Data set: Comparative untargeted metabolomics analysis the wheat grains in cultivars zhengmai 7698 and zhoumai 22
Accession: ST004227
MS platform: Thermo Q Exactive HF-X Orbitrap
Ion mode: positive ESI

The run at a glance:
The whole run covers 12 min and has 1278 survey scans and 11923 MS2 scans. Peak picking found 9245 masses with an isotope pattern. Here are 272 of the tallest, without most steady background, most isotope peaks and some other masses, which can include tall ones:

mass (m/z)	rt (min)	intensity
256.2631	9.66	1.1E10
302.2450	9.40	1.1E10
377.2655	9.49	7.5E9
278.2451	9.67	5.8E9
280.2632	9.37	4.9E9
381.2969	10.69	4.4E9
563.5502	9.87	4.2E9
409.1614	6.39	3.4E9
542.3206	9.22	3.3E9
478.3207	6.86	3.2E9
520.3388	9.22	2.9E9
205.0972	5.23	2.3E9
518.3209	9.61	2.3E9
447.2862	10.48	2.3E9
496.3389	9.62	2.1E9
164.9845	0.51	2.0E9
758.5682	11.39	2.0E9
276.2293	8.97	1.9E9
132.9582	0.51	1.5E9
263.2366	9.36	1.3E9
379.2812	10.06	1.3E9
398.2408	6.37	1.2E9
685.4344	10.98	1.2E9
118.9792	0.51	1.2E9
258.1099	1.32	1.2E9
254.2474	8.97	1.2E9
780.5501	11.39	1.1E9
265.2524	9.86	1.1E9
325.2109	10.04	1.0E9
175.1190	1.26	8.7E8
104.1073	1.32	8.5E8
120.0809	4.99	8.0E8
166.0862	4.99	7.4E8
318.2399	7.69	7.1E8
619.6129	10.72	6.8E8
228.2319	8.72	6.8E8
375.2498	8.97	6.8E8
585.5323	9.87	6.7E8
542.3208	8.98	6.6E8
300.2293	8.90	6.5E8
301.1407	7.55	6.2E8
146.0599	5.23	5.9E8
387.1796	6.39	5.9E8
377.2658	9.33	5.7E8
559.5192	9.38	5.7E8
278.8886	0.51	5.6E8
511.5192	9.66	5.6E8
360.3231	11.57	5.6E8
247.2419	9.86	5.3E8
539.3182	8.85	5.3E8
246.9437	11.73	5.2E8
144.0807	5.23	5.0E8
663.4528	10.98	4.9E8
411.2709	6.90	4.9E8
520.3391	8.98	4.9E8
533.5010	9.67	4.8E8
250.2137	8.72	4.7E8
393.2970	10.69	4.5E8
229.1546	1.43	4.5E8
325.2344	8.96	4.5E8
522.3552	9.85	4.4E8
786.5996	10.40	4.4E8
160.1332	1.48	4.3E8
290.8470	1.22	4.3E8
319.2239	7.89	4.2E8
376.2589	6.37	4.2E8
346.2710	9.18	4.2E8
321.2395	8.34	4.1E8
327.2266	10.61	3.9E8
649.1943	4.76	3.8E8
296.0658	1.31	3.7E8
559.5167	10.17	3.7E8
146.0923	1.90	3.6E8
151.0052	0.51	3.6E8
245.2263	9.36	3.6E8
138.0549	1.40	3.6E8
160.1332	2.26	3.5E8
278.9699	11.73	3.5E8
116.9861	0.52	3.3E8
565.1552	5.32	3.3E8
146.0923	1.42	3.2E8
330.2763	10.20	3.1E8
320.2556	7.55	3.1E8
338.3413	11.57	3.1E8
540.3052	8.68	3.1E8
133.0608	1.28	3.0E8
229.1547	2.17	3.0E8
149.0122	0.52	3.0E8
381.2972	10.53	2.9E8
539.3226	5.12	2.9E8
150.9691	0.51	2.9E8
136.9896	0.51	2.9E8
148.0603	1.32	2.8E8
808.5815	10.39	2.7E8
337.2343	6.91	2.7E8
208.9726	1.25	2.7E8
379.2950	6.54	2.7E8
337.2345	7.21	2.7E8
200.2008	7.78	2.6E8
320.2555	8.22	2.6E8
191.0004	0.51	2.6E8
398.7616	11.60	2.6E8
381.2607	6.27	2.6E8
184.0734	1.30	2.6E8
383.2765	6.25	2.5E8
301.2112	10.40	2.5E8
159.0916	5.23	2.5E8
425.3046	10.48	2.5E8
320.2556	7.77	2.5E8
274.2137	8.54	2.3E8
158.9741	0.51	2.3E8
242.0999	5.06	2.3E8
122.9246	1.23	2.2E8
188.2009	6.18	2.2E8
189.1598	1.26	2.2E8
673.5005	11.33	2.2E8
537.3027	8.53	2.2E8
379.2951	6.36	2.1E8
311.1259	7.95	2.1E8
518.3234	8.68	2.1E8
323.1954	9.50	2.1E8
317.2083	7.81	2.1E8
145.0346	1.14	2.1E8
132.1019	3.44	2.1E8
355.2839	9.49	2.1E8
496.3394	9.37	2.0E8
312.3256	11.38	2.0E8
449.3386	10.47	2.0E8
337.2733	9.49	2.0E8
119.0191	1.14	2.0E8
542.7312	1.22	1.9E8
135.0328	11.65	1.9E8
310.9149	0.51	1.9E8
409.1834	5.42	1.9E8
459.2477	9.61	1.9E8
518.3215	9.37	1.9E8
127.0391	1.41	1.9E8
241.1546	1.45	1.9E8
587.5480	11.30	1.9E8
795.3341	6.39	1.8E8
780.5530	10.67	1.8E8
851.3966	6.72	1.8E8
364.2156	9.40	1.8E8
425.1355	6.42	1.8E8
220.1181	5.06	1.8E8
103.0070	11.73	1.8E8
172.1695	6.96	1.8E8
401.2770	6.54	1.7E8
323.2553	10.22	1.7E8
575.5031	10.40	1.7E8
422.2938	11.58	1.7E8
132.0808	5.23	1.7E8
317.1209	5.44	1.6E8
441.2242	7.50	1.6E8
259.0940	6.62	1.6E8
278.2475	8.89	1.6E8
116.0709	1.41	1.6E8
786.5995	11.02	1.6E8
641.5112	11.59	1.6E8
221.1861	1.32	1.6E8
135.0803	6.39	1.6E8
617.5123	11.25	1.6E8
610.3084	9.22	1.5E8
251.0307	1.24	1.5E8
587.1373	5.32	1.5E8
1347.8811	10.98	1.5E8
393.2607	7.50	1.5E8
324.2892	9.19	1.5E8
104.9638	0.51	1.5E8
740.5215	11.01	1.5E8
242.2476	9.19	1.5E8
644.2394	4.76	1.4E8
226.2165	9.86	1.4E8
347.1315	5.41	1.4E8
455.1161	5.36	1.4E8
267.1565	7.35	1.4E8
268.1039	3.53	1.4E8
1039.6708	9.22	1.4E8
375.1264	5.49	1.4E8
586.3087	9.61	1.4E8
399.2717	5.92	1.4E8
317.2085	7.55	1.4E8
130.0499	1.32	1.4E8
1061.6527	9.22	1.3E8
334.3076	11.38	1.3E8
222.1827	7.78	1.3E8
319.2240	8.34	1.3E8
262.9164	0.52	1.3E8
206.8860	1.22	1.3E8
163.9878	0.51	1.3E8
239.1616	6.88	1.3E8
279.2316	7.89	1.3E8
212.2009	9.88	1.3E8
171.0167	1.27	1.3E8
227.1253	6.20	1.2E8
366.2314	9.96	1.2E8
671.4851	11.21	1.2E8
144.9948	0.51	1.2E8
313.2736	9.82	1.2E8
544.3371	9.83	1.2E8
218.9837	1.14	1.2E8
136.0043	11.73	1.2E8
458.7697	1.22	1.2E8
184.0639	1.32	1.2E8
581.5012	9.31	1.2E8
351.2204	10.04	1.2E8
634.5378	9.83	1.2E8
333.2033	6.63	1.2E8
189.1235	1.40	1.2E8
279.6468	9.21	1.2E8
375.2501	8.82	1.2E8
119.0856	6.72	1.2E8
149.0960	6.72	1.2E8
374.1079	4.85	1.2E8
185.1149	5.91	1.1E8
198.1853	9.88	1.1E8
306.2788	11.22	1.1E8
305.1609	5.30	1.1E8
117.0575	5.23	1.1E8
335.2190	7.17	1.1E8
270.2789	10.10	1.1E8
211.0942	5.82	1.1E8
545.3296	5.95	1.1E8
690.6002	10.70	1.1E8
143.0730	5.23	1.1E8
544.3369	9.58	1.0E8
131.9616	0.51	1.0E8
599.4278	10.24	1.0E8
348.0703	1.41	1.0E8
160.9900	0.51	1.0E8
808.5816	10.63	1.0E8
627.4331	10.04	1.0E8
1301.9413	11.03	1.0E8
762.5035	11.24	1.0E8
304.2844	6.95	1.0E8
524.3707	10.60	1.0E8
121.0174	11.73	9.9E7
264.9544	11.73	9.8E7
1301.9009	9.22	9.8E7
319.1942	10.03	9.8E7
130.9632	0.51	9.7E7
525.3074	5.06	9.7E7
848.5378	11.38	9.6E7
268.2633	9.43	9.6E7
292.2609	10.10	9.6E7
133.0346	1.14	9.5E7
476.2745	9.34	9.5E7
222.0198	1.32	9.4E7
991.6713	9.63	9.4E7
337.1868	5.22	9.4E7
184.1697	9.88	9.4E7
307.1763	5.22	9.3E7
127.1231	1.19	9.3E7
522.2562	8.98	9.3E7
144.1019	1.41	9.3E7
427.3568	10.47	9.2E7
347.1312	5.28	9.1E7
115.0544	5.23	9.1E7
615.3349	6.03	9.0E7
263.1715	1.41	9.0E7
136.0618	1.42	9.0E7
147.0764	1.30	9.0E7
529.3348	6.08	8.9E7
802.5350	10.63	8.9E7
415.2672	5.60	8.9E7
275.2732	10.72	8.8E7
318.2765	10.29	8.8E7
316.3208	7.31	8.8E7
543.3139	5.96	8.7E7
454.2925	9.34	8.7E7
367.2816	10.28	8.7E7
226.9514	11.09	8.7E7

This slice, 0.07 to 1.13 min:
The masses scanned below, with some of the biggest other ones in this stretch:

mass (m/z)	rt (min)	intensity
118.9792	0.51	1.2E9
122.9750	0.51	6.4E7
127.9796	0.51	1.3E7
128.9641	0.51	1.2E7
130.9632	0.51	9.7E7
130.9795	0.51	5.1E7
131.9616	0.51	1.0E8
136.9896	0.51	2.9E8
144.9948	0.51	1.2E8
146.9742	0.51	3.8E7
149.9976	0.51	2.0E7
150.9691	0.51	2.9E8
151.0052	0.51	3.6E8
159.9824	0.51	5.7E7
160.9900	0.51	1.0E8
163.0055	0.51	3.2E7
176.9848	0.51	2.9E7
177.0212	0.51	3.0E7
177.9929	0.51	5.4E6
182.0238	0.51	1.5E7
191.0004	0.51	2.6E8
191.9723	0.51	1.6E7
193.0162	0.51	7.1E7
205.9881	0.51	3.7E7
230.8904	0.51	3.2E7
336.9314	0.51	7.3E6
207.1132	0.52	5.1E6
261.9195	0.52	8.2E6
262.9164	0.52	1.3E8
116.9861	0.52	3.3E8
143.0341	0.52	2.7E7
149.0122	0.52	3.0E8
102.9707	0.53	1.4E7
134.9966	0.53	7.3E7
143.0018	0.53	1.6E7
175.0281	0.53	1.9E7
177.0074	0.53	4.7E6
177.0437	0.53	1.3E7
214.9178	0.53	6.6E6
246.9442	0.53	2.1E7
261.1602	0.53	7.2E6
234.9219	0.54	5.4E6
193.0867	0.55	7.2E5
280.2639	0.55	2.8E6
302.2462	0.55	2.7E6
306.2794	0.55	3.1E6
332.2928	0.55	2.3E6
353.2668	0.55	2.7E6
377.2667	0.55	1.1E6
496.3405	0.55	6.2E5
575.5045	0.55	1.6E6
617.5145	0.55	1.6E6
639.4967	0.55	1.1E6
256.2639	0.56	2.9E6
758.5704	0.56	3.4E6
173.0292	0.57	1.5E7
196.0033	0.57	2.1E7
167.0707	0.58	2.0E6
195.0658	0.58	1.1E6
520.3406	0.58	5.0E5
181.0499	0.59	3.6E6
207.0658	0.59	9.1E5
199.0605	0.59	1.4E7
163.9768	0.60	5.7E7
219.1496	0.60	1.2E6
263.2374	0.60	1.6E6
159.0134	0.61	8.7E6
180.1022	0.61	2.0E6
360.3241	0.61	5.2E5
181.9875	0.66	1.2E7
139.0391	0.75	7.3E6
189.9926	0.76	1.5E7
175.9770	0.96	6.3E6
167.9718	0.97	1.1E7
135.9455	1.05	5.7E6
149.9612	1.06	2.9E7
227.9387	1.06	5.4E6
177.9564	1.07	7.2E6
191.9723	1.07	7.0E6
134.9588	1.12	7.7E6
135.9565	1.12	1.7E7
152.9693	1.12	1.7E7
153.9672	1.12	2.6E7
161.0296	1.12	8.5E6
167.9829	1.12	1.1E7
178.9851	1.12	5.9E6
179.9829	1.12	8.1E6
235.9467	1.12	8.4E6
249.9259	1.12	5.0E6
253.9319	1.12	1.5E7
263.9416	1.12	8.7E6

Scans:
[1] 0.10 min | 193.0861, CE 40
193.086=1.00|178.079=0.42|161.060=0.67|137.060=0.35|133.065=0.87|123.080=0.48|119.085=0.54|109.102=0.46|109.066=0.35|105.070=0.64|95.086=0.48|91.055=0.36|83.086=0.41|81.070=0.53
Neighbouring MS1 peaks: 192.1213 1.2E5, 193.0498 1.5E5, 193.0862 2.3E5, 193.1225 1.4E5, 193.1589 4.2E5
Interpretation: Composition C11H13O3+; not identified further.
Peak formulas, by exact mass: 193.086 C11H13O3+ (precursor); 161.060 C10H9O2+; 137.060 C8H9O2+; 133.065 C9H9O+; 123.080 C8H11O+; 119.085 C9H11+; 109.102 C8H13+; 109.066 C7H9O+; 105.070 C8H9+; 95.086 C7H11+; 91.055 C7H7+; 81.070 C6H9+

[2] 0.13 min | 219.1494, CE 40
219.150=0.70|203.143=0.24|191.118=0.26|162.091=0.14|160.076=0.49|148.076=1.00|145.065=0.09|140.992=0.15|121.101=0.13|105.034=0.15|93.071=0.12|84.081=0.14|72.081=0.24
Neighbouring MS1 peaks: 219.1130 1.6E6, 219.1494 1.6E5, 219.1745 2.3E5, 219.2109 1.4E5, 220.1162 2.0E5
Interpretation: Likely formula C13H18N2O ([M+H]+, ion C13H19N2O+).
Peak formulas, by exact mass: 219.150 C13H19N2O+ (precursor); 191.118 C11H15N2O+; 162.091 C10H12NO+; 160.076 C10H10NO+; 148.076 C9H10NO+; 145.065 C10H9O+; 121.101 C9H13+; 105.034 C7H5O+; 93.071 C7H9+; 84.081 C5H10N+; 72.081 C4H10N+
Ranked candidates for C13H18N2O [M+H]+: CCN1CC2CC(C1)c1cccc(=O)n1C2, p=10%; something else, p=90%

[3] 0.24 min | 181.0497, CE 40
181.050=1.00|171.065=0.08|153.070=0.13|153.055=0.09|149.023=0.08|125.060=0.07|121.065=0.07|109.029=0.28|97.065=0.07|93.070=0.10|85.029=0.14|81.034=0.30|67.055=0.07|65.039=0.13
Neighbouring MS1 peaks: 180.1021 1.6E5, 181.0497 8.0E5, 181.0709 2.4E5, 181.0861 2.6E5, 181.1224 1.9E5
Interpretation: Composition C9H9O4+; not identified further. Possibly formed in the source.
Peak formulas, by exact mass: 181.050 C9H9O4+ (precursor); 153.055 C8H9O3+; 149.023 C8H5O3+; 125.060 C7H9O2+; 109.029 C6H5O2+; 97.065 C6H9O+; 93.070 C7H9+; 85.029 C4H5O2+; 81.034 C5H5O+; 67.055 C5H7+; 65.039 C5H5+

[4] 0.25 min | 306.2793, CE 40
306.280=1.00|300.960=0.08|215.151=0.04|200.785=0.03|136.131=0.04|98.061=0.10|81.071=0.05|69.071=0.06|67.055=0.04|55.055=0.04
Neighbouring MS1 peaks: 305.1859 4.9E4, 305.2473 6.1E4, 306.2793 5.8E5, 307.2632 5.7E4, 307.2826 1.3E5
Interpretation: Composition C20H36NO+; not identified further.
Peak formulas, by exact mass: 306.280 C20H36NO+ (precursor); 98.061 C5H8NO+; 81.071 C6H9+; 69.071 C5H9+; 67.055 C5H7+; 55.055 C4H7+

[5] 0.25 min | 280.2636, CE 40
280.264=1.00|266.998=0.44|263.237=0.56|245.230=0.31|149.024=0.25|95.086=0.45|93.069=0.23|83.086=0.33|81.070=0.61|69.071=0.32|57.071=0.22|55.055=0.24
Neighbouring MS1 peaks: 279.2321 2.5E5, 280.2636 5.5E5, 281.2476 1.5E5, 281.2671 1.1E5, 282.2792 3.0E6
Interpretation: Composition C18H34NO+; not identified further.
Peak formulas, by exact mass: 280.264 C18H34NO+ (precursor); 263.237 C18H31O+; 95.086 C7H11+; 93.069 C7H9+; 83.086 C6H11+; 81.070 C6H9+; 69.071 C5H9+; 57.071 C4H9+; 55.055 C4H7+

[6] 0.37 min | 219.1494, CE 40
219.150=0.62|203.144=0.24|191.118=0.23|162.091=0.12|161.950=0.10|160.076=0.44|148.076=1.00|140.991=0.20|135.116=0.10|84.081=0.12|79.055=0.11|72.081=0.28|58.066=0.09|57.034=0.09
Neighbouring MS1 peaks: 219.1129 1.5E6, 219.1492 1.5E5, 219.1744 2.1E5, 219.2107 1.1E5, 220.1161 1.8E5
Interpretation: Likely formula C13H18N2O ([M+H]+, ion C13H19N2O+).
Peak formulas, by exact mass: 219.150 C13H19N2O+ (precursor); 191.118 C11H15N2O+; 162.091 C10H12NO+; 160.076 C10H10NO+; 148.076 C9H10NO+; 84.081 C5H10N+; 79.055 C6H7+; 72.081 C4H10N+; 58.066 C3H8N+; 57.034 C3H5O+
Ranked candidates for C13H18N2O [M+H]+: CCN1CC2CC(C1)c1cccc(=O)n1C2, p=10%; something else, p=90%

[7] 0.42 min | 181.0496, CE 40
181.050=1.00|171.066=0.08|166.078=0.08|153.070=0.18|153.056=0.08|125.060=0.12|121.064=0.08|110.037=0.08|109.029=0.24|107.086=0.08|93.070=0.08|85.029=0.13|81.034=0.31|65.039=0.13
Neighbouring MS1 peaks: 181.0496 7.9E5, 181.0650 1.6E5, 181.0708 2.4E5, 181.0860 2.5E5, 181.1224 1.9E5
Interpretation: Composition C9H9O4+; not identified further. Possibly formed in the source.
Peak formulas, by exact mass: 181.050 C9H9O4+ (precursor); 153.056 C8H9O3+; 125.060 C7H9O2+; 110.037 C6H6O2+•; 109.029 C6H5O2+; 93.070 C7H9+; 85.029 C4H5O2+; 81.034 C5H5O+; 65.039 C5H5+

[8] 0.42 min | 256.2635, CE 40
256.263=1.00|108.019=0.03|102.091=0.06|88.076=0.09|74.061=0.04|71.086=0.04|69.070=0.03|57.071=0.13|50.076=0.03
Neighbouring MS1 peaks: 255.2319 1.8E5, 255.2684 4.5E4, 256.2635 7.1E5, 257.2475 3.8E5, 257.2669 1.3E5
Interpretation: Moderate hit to Palmitamide, CCCCCCCCCCCCCCCC(N)=O; C16H33NO as [M+H]+. The formula is firmer than the structure. In shorthand, FA 16:0 amide. The spectrum does not place double bonds or branches.
Peak formulas, by exact mass: 256.263 C16H34NO+ (precursor); 102.091 C5H12NO+; 88.076 C4H10NO+; 74.061 C3H8NO+; 71.086 C5H11+; 69.070 C5H9+; 57.071 C4H9+

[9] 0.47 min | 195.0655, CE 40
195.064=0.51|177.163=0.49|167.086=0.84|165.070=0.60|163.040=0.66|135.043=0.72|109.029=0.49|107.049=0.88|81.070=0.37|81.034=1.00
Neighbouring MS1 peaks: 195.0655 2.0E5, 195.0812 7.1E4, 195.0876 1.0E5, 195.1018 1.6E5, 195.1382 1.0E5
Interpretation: Composition C10H11O4+; not identified further.
Peak formulas, by exact mass: 195.064 C10H11O4+ (precursor); 163.040 C9H7O3+; 109.029 C6H5O2+; 107.049 C7H7O+; 81.070 C6H9+; 81.034 C5H5O+
Ranked candidates for C10H10O4 [M+H]+: Methyl 2,5-dihydroxycinnamate, COC(=O)C=Cc1cc(O)ccc1O, p=35%; something else, p=65%

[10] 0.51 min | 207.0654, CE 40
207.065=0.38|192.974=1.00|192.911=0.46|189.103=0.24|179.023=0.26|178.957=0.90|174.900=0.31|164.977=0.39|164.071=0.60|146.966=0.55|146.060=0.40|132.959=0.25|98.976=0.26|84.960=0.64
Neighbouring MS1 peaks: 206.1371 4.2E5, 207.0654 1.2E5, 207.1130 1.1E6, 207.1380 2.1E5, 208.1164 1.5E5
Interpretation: Ion formula probably C11H11O4+. The call may need more than this one scan. Much of the strong signal is not assigned to this ion. The spectrum may be mixed.

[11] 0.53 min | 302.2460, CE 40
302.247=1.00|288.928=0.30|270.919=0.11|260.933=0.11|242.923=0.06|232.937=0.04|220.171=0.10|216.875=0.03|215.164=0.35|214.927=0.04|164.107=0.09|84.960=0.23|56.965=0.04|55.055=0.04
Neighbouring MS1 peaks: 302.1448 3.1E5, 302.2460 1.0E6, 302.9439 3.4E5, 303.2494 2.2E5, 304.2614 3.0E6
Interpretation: Ion formula probably C18H33NNaO+. This ion alone may not settle the call.

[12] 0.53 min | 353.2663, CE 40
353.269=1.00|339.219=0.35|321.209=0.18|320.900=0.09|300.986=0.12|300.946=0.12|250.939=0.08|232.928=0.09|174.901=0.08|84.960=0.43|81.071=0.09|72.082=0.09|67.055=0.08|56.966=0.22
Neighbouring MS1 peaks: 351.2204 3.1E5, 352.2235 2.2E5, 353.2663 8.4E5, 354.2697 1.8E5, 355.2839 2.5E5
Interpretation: Ion formula probably C19H38NaO4+. This ion alone may not settle the call. Much of the strong signal is not assigned to this ion.

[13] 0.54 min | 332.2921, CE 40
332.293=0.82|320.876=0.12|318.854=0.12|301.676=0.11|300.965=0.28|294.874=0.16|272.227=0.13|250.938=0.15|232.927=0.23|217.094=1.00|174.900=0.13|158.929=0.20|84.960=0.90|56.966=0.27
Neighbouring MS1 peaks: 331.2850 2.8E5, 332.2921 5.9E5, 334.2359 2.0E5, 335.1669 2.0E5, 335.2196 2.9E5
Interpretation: Ion formula probably C20H39NNaO+. This ion alone may not settle the call. Much of the strong signal is not assigned to this ion.

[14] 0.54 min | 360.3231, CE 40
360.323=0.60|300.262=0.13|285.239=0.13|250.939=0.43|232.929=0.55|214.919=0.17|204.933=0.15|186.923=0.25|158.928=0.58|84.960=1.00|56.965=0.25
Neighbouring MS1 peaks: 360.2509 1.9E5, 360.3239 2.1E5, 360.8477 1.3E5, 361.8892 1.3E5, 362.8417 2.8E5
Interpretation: Ion formula probably C22H43NNaO+. This ion alone may not settle the call. Much of the strong signal is not assigned to this ion. The spectrum may be mixed.

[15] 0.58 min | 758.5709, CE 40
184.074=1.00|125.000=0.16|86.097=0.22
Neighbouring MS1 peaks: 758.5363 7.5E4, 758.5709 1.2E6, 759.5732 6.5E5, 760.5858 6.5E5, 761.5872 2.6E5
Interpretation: PC 34:2, C42H80NO8P, [M+H]+; phosphatidylcholine by its class-specific fragments. Sum composition; the individual chains are not resolved.
Peak formulas, by exact mass: 184.074 C5H15NO4P+; 125.000 C2H6O4P+; 86.097 C5H12N+

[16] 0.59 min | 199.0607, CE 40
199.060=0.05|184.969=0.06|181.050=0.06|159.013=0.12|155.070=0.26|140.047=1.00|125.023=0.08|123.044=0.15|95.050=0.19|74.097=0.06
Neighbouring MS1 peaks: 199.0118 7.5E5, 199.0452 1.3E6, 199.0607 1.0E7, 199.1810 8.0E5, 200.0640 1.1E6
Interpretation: Neutral formula C9H10O5 ([M+H]+); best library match Syringic acid, SMILES COc1cc(C(=O)O)cc(OC)c1O. Compound class: Benzenoids / Benzene and substituted derivatives.
Peak formulas, by exact mass: 199.060 C9H11O5+ (precursor); 181.050 C9H9O4+; 155.070 C8H11O3+; 140.047 C7H8O3+•; 125.023 C6H5O3+; 123.044 C7H7O2+; 95.050 C6H7O+

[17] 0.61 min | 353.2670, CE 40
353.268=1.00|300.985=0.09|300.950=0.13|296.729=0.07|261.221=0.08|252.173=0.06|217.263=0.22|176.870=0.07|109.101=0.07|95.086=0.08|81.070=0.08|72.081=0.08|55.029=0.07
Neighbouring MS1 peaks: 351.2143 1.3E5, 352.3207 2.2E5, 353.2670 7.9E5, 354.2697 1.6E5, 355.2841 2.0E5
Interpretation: Ion formula probably C19H38NaO4+. This ion alone may not settle the call.

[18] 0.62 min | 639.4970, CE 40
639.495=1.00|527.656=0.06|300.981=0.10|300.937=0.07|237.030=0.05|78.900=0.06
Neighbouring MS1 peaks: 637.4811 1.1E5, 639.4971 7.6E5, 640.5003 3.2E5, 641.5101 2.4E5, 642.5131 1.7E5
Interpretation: Ion formula probably C39H68NaO5+. This ion alone may not settle the call.

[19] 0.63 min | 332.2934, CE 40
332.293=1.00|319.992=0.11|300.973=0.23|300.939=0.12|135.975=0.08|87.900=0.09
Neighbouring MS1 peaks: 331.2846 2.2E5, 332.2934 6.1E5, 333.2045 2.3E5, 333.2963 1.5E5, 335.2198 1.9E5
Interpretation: Ion formula probably C20H39NNaO+. This ion alone may not settle the call.

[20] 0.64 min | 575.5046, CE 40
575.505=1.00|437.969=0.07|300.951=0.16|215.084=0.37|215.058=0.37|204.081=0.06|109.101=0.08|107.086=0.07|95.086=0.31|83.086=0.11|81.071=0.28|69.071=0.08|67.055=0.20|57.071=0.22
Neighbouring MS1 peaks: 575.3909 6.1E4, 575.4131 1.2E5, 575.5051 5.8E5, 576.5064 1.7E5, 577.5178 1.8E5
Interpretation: Composition C37H67O4+; not identified further. Likely class: Glycerolipids. This scan alone may not settle the call.
Peak formulas, by exact mass: 575.505 C37H67O4+ (precursor); 109.101 C8H13+; 107.086 C8H11+; 95.086 C7H11+; 83.086 C6H11+; 81.071 C6H9+; 69.071 C5H9+; 67.055 C5H7+; 57.071 C4H9+

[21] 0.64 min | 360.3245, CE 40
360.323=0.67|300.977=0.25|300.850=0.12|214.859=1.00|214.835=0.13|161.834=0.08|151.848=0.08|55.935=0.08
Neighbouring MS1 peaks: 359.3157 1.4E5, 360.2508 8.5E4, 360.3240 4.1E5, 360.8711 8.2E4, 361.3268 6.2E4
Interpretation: Ion formula probably C22H43NNaO+. This ion alone may not settle the call. Much of the strong signal is not assigned to this ion.

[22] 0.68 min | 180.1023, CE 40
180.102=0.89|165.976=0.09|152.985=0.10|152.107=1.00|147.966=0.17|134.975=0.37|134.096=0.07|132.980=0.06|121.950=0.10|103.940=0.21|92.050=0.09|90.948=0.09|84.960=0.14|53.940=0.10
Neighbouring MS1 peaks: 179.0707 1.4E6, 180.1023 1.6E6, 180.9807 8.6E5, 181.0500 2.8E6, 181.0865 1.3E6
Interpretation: Likely fusaric acid, CCCCc1ccc(C(=O)O)nc1 or a close isomer (C10H13NO2, [M+H]+). The spectrum may be mixed.
Peak formulas, by exact mass: 180.102 C10H14NO2+ (precursor); 152.107 C9H14NO+; 134.096 C9H12N+; 92.050 C6H6N+
Ranked candidates for C10H13NO2 [M+H]+: fusaric acid, CCCCc1ccc(C(=O)O)nc1, p=35%; something else, p=65%

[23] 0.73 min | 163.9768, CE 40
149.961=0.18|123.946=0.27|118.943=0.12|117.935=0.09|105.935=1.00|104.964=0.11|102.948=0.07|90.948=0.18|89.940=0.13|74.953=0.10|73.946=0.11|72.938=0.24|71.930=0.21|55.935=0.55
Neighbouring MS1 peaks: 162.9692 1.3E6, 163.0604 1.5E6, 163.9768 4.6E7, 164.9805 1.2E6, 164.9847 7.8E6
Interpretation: Likely inorganic or metal-containing ion.

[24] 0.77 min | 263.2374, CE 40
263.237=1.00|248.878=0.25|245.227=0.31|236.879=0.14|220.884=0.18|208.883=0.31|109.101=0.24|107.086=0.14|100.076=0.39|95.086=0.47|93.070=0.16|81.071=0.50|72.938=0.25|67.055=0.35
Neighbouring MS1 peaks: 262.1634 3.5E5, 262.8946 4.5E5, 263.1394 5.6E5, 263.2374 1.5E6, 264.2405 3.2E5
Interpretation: Composition C18H31O+; not identified further.
Peak formulas, by exact mass: 263.237 C18H31O+ (precursor); 245.227 C18H29+; 109.101 C8H13+; 107.086 C8H11+; 95.086 C7H11+; 93.070 C7H9+; 81.071 C6H9+; 67.055 C5H7+

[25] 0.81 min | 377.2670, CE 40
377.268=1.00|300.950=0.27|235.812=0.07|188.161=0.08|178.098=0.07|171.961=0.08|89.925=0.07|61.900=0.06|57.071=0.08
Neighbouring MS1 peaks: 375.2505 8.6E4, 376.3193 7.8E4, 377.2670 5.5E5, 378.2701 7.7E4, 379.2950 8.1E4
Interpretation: Ion formula probably C23H37O4+. Possibly formed in the source.

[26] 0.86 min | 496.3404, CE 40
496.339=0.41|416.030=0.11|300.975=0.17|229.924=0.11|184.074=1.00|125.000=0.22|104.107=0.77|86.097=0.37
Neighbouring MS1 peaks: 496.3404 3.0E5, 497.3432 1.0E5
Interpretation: lysophosphatidylcholine; LPC 16:0; C24H50NO7P; [M+H]+.
Peak formulas, by exact mass: 496.339 C24H51NO7P+ (precursor); 184.074 C5H15NO4P+; 125.000 C2H6O4P+; 104.107 C5H14NO+; 86.097 C5H12N+

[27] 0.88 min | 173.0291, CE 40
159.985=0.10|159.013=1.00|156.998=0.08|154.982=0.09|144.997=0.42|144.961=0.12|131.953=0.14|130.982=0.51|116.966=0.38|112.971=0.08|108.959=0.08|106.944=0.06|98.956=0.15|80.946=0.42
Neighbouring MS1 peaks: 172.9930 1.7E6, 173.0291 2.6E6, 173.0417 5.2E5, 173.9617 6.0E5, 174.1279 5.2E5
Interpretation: Likely magnesium adduct ion: MgC4H6N4ONa+. The spectrum may be mixed.

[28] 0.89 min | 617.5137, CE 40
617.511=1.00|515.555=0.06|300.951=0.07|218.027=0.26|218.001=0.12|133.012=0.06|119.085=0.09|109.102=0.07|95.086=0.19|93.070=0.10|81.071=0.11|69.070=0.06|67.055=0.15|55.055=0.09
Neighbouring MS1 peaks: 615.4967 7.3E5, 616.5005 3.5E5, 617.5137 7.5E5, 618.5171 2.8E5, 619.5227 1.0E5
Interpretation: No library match. Formula: undetermined. Fragments with one fitting formula: 119.085 C9H11+, 109.102 C8H13+, 95.086 C7H11+, 93.070 C7H9+, 81.071 C6H9+, 69.070 C5H9+, 67.055 C5H7+, 55.055 C4H7+.

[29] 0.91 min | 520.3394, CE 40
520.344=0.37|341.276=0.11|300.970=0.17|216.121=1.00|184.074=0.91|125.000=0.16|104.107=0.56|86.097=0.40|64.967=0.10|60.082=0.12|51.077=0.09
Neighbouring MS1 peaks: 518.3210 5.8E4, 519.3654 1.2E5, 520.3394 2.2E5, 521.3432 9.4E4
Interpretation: Lipid: LPC 18:2 (C26H50NO7P, [M+H]+).
Peak formulas, by exact mass: 520.344 C26H51NO7P+ (precursor); 184.074 C5H15NO4P+; 125.000 C2H6O4P+; 104.107 C5H14NO+; 86.097 C5H12N+; 60.082 C3H10N+

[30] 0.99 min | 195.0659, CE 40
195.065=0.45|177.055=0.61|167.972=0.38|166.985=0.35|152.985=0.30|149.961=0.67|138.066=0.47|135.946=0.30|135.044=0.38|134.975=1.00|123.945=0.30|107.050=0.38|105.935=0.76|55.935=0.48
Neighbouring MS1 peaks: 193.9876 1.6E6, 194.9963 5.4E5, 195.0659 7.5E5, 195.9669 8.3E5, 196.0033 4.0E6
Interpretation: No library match. Formula: undetermined. Neutral losses: H2O to 177.055, C2H4O2 to 135.044. Fragments with one fitting formula: 138.066 C6H8N3O+, 107.050 C7H7O+. The spectrum may be mixed.

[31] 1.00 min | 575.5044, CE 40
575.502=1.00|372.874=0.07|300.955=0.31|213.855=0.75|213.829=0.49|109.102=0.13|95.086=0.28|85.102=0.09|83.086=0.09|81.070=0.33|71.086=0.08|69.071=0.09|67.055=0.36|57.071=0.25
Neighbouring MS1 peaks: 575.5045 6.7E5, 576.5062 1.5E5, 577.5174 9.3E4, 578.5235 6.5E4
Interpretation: Composition C37H67O4+; not identified further. Likely class: Glycerolipids. This scan alone may not settle the call.
Peak formulas, by exact mass: 575.502 C37H67O4+ (precursor); 109.102 C8H13+; 95.086 C7H11+; 85.102 C6H13+; 83.086 C6H11+; 81.070 C6H9+; 71.086 C5H11+; 69.071 C5H9+; 67.055 C5H7+; 57.071 C4H9+

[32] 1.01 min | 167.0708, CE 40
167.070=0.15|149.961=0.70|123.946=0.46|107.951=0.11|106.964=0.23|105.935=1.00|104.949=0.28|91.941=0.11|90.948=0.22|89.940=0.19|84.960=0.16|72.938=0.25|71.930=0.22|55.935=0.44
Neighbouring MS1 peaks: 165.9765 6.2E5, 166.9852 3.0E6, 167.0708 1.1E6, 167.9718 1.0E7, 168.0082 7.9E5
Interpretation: Likely inorganic or metal-containing ion. The spectrum may be mixed.

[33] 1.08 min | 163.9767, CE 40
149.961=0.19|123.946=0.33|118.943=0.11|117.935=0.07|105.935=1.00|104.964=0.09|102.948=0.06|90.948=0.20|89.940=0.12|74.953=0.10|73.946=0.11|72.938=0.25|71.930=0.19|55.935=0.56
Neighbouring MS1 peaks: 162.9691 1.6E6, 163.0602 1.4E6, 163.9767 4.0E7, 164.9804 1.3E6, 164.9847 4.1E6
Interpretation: Likely inorganic or metal-containing ion.

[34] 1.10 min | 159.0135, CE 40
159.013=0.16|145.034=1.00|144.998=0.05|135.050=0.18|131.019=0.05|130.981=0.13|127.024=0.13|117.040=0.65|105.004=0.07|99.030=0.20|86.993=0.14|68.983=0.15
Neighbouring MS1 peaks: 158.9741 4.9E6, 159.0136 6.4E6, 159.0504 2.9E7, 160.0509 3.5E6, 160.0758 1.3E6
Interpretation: Likely inorganic or metal-containing ion. This scan alone may not settle the call. The spectrum may be mixed.

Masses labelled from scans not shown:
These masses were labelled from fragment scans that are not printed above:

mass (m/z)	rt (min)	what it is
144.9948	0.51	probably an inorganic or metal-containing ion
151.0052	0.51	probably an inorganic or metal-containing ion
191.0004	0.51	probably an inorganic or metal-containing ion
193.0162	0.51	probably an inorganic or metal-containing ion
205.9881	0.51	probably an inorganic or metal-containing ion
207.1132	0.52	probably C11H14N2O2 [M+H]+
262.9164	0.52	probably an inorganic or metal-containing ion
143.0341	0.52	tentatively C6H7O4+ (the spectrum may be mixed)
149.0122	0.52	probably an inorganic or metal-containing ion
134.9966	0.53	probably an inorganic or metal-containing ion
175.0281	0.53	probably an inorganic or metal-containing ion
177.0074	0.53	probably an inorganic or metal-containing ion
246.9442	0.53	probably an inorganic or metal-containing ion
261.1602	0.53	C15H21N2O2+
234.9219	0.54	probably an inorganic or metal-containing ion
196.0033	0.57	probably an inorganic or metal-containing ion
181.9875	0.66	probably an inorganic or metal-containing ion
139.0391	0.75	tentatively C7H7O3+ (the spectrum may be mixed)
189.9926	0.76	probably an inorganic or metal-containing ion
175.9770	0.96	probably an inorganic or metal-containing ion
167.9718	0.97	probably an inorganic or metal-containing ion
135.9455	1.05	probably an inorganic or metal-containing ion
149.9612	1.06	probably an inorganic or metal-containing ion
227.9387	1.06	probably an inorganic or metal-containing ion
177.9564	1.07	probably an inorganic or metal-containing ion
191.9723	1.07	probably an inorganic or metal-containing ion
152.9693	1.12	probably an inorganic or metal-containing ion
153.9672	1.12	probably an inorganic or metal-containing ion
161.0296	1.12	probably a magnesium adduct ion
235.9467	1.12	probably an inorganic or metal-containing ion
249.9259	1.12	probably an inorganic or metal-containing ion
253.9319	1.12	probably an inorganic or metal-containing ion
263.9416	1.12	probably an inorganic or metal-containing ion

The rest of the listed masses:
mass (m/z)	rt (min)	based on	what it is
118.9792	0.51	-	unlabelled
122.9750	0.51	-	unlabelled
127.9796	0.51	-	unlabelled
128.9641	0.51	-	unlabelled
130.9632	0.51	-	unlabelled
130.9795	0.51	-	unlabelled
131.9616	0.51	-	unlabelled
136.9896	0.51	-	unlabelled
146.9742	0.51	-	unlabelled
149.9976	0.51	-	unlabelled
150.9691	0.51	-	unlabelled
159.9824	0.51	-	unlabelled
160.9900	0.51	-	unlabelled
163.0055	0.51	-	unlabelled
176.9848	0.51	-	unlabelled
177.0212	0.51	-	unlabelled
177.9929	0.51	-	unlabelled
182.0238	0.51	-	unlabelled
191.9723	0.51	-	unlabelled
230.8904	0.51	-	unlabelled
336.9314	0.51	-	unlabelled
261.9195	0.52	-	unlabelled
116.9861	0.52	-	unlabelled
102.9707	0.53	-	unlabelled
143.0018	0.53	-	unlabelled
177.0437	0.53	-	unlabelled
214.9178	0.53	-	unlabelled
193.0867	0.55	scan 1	C11H13O3+
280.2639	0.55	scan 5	C18H34NO+
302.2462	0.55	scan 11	tentatively C18H33NNaO+
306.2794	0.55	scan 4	C20H36NO+
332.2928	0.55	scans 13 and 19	tentatively C20H39NNaO+ (the spectrum may be mixed)
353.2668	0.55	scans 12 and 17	tentatively C19H38NaO4+ (the spectrum may be mixed)
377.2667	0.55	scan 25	tentatively C23H37O4+
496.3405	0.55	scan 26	LPC 16:0, C24H50NO7P [M+H]+
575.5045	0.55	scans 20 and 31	probably C37H67O4+
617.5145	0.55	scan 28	unlabelled
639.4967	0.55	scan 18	tentatively C39H68NaO5+
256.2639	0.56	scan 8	tentatively Palmitamide or an isomer, C16H33NO [M+H]+, usually a lab contaminant
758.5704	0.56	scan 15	PC 34:2, C42H80NO8P [M+H]+
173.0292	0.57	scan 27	probably a magnesium adduct ion
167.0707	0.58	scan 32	probably an inorganic or metal-containing ion
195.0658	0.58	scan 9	C10H11O4+
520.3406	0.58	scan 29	LPC 18:2, C26H50NO7P [M+H]+
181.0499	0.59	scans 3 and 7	C9H9O4+
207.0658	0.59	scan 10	tentatively C11H11O4+ (the spectrum may be mixed)
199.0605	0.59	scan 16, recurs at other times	putatively Syringic acid, C9H10O5 [M+H]+ (perhaps background, or a peak's tail)
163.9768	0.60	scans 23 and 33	probably an inorganic or metal-containing ion
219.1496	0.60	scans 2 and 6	probably C13H18N2O [M+H]+
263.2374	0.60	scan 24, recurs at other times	C18H31O+ (perhaps background, or a peak's tail)
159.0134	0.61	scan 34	probably an inorganic or metal-containing ion
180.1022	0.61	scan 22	likely fusaric acid or an isomer, C10H13NO2 [M+H]+ (the spectrum may be mixed)
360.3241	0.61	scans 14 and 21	tentatively C22H43NNaO+ (the spectrum may be mixed)
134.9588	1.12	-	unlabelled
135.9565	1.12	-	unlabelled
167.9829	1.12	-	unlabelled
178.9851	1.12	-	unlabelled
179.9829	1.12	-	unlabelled